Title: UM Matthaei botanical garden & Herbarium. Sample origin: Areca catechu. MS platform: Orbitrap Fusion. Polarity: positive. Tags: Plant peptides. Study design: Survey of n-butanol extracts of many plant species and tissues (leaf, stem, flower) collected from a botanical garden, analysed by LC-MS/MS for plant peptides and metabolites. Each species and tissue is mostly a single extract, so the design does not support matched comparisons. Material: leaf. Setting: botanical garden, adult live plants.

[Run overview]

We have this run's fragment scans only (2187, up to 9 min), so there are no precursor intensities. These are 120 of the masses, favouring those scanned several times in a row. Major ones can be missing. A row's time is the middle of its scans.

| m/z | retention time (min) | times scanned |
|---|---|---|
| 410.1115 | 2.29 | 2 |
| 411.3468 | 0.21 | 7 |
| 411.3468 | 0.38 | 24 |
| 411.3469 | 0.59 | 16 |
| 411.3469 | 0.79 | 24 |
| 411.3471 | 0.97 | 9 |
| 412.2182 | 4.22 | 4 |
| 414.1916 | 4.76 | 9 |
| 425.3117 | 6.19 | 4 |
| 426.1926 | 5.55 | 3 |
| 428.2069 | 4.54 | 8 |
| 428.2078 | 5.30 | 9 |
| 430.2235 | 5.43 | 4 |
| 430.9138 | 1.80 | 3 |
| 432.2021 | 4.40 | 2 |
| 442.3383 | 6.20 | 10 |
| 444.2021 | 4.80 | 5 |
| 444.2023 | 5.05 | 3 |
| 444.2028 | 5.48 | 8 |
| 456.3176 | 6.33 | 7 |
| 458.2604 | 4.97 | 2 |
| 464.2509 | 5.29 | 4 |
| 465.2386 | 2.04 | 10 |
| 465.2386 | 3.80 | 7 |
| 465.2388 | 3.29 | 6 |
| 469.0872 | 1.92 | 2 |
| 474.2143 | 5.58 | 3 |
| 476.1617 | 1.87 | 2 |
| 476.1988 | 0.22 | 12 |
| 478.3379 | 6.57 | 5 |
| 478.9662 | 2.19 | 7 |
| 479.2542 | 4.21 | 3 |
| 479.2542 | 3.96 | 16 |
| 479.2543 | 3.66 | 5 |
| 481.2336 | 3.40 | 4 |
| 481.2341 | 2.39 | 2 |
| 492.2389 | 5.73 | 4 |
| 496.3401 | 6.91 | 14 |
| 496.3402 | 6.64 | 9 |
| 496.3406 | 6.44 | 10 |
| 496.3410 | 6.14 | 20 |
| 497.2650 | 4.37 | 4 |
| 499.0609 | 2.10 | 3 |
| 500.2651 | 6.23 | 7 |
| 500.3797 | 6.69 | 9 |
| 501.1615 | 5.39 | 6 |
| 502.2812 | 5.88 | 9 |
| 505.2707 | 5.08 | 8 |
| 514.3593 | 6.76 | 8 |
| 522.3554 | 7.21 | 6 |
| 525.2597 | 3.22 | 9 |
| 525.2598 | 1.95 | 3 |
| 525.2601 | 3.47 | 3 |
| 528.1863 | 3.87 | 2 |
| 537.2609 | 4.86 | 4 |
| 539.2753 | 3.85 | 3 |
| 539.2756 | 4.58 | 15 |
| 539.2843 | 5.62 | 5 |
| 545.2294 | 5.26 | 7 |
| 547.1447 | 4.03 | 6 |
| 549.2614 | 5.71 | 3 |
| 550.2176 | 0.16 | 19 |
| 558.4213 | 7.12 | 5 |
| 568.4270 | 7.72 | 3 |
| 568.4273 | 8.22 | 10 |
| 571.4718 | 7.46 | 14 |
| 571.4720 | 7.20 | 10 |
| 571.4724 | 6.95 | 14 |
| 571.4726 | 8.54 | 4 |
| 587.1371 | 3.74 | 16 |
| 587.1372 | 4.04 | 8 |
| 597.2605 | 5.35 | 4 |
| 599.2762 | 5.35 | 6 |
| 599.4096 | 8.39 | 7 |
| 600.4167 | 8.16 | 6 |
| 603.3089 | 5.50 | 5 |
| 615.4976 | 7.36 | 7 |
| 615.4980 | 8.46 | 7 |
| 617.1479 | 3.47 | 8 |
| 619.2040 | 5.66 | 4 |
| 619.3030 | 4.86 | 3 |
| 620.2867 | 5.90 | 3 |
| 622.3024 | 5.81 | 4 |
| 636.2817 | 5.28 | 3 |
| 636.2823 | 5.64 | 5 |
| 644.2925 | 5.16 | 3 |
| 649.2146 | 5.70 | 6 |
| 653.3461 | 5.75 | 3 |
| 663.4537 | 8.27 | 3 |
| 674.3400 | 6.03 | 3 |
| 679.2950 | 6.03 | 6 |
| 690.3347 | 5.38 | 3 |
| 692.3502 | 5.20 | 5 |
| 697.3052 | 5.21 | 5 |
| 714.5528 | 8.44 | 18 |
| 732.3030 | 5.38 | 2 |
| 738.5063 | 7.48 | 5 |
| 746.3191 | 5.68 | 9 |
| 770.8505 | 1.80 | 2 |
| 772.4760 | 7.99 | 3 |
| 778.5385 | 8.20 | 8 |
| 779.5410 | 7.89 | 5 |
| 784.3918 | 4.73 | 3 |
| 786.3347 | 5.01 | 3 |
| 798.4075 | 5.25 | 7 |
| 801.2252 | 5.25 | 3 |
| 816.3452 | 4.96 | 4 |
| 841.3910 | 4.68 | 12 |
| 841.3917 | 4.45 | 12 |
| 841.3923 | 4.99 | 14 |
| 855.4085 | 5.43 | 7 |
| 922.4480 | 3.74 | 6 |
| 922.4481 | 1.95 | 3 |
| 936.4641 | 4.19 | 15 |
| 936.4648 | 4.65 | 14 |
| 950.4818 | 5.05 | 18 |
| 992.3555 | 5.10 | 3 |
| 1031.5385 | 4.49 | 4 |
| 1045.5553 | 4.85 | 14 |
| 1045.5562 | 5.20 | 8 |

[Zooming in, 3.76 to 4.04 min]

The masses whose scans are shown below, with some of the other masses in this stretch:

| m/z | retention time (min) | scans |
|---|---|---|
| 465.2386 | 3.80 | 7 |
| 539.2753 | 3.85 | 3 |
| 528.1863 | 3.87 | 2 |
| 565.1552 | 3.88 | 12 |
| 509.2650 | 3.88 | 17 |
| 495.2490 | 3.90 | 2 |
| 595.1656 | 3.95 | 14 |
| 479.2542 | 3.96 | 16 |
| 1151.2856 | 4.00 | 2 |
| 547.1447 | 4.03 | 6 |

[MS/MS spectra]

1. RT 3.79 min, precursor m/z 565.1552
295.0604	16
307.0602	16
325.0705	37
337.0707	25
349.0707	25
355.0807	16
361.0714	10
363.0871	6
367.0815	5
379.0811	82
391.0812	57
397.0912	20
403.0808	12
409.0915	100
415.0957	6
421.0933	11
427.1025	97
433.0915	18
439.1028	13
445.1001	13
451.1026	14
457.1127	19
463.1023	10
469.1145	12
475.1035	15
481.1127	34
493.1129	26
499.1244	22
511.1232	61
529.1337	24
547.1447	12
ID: Putatively Isoschaftoside (C26H28O14, [M+H]+): O=c1cc(-c2ccc(O)cc2)oc2c(C3OC(CO)C(O)C(O)C3O)c(O)c(C3OCC(O)C(O)C3O)c(O)c12 The spectrum does not separate it from Schaftoside (O=c1cc(-c2ccc(O)cc2)oc2c(C3OCC(O)C(O)C3O)c(O)c(C3OC(CO)C(O)C(O)C3O)c(O)c12).

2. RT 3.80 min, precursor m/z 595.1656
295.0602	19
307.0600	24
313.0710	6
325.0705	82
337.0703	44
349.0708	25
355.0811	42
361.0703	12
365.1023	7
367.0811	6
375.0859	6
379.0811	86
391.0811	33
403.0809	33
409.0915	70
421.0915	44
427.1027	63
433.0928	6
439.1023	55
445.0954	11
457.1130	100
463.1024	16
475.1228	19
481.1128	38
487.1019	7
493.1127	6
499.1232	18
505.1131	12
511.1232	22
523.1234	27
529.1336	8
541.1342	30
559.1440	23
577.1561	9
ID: Putatively Vicenin 2 (C27H30O15, [M+H]+): Oc1ccc(-c2cc(=O)c3c(O)c(C4OC(CO)C(O)C(O)C4O)c(O)c(C4OC(CO)C(O)C(O)C4O)c3o2)cc1

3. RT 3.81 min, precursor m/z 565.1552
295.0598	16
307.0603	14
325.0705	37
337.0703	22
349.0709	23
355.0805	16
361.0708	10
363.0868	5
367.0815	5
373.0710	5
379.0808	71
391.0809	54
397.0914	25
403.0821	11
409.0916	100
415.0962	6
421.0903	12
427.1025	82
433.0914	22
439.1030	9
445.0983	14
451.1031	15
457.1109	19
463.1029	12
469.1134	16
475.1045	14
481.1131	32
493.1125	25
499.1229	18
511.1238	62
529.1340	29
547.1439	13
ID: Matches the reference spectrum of Isoschaftoside. Formula C26H28O14, ion [M+H]+, structure O=c1cc(-c2ccc(O)cc2)oc2c(C3OC(CO)C(O)C(O)C3O)c(O)c(C3OCC(O)C(O)C3O)c(O)c12. Alternative with the same formula: Schaftoside (O=c1cc(-c2ccc(O)cc2)oc2c(C3OCC(O)C(O)C3O)c(O)c(C3OC(CO)C(O)C(O)C3O)c(O)c12).

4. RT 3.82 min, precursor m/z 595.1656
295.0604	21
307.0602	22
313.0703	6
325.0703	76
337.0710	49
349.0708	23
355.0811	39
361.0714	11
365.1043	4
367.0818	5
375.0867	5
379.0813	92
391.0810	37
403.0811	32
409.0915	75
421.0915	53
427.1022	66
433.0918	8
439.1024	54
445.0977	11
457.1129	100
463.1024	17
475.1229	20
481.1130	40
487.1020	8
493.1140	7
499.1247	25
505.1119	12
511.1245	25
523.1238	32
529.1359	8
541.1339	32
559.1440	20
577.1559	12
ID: Level 2: Vicenin 2 | C27H30O15 | [M+H]+ | O=c1cc(-c2ccc(O)cc2)oc2c(C3OC(CO)C(O)C(O)C3O)c(O)c(C3OC(CO)C(O)C(O)C3O)c(O)c12

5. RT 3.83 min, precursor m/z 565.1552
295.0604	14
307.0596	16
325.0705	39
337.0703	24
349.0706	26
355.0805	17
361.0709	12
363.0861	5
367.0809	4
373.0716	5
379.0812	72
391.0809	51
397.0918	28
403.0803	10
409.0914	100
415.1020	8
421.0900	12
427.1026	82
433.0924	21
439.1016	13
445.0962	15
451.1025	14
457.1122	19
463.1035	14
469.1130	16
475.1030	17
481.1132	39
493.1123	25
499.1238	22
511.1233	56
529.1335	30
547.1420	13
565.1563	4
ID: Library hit: Isoschaftoside; C26H28O14; [M+H]+; O=c1cc(-c2ccc(O)cc2)oc2c(C3OC(CO)C(O)C(O)C3O)c(O)c(C3OCC(O)C(O)C3O)c(O)c12. Alternative with the same formula: Schaftoside (O=c1cc(-c2ccc(O)cc2)oc2c(C3OCC(O)C(O)C3O)c(O)c(C3OC(CO)C(O)C(O)C3O)c(O)c12).

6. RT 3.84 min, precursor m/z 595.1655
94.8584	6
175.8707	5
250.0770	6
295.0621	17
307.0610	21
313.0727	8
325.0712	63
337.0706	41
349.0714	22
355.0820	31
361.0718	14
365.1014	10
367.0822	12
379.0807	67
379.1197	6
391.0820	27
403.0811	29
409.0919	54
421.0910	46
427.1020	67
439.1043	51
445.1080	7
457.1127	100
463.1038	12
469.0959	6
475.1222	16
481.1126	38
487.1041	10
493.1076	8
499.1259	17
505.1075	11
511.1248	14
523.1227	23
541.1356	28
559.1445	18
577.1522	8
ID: C27H30O15, seen as [M+H]+. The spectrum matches Vicenin 2, O=c1cc(-c2ccc(O)cc2)oc2c(C3OC(CO)C(O)C(O)C3O)c(O)c(C3OC(CO)C(O)C(O)C3O)c(O)c12 (MSI level 2). Stereochemistry is not determined.

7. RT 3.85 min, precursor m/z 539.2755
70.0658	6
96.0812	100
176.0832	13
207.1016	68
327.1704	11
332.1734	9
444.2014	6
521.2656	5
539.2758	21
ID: Formula only (level 4): C30H38N2O7, [M+H]+.

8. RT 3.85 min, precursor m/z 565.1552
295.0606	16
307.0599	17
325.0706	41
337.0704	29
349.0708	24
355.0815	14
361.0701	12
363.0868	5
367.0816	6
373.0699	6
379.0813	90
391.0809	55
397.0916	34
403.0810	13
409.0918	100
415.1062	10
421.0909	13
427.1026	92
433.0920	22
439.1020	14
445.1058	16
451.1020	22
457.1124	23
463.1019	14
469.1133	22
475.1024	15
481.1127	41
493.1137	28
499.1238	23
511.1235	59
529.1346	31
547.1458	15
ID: Isoschaftoside, C26H28O14, [M+H]+, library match (level 2). SMILES O=c1cc(-c2ccc(O)cc2)oc2c(C3OC(CO)C(O)C(O)C3O)c(O)c(C3OCC(O)C(O)C3O)c(O)c12 Ambiguous: Schaftoside (O=c1cc(-c2ccc(O)cc2)oc2c(C3OCC(O)C(O)C3O)c(O)c(C3OC(CO)C(O)C(O)C3O)c(O)c12) fits too.

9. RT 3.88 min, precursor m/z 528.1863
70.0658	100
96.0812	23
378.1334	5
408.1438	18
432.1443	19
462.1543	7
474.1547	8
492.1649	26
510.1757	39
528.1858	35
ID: Tentative composition C25H31NNaO10+. Another ion of the same compound would help confirm this.

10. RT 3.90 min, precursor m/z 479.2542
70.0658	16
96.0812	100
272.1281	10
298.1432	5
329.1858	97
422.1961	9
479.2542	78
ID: C28H35N2O5+; most likely C28H34N2O5 as [M+H]+. No structure assigned.

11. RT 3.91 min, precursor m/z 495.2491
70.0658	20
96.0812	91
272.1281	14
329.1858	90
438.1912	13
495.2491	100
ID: Tentative composition C28H35N2O6+.

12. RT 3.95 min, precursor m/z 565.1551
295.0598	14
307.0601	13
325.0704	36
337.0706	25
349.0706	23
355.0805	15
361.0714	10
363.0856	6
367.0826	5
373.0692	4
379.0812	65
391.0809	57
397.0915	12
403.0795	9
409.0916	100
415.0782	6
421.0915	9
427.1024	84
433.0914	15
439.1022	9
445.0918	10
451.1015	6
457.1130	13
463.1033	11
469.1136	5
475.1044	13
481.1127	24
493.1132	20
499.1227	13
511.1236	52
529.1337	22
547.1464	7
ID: Isoschaftoside, C26H28O14, [M+H]+, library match (level 2). SMILES O=c1cc(-c2ccc(O)cc2)oc2c(C3OC(CO)C(O)C(O)C3O)c(O)c(C3OCC(O)C(O)C3O)c(O)c12 Ambiguous: Schaftoside (O=c1cc(-c2ccc(O)cc2)oc2c(C3OCC(O)C(O)C3O)c(O)c(C3OC(CO)C(O)C(O)C3O)c(O)c12) fits too.

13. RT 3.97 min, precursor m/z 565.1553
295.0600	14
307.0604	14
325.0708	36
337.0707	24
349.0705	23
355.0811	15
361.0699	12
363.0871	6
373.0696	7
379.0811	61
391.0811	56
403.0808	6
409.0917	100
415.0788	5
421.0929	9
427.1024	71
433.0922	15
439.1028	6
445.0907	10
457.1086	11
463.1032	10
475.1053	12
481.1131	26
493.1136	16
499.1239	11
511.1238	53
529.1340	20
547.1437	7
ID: Isoschaftoside, C26H28O14, [M+H]+, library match (level 2). SMILES C(O)C1OC(c2c(O)c(C3OCC(O)C(O)C3O)c(O)c3c(=O)cc(-c4ccc(O)cc4)oc23)C(O)C(O)C1O The isomer Schaftoside (O=c1cc(-c2ccc(O)cc2)oc2c(C3OCC(O)C(O)C3O)c(O)c(C3OC(CO)C(O)C(O)C3O)c(O)c12) fits about as well.

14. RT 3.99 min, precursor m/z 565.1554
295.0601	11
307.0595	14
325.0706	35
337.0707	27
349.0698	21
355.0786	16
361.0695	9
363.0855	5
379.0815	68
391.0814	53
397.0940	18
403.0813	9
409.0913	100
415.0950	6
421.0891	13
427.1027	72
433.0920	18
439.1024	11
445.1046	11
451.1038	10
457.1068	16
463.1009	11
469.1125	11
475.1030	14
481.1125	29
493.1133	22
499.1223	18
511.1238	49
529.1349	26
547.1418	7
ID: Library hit: Isoschaftoside; C26H28O14; [M+H]+; O=c1cc(-c2ccc(O)cc2)oc2c(C3OC(CO)C(O)C(O)C3O)c(O)c(C3OCC(O)C(O)C3O)c(O)c12. Alternative with the same formula: Schaftoside (O=c1cc(-c2ccc(O)cc2)oc2c(C3OCC(O)C(O)C3O)c(O)c(C3OC(CO)C(O)C(O)C3O)c(O)c12).

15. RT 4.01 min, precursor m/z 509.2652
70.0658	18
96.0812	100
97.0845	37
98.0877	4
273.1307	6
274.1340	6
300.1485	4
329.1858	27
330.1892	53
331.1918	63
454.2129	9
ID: Tentative composition C29H37N2O6+. This scan alone may not settle the call.

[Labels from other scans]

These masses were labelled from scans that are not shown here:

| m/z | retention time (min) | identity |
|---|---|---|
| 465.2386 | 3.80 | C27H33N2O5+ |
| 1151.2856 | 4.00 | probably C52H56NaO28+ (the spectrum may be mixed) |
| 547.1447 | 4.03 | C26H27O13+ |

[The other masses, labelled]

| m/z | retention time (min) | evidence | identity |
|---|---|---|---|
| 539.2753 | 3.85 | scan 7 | probably C30H38N2O7 [M+H]+ |
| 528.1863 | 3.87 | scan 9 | tentatively C25H31NNaO10+ |
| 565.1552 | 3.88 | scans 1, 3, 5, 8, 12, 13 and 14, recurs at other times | putatively Isoschaftoside or an isomer, C26H28O14 [M+H]+ (perhaps background, or a peak's tail) |
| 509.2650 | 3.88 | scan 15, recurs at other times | tentatively C29H37N2O6+ (perhaps background, or a peak's tail) |
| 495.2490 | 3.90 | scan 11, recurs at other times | tentatively C28H35N2O6+ (perhaps background, or a peak's tail) |
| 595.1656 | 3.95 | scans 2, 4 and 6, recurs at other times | putatively Vicenin 2, C27H30O15 [M+H]+ (perhaps background, or a peak's tail) |
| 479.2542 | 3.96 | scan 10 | probably C28H34N2O5 [M+H]+ |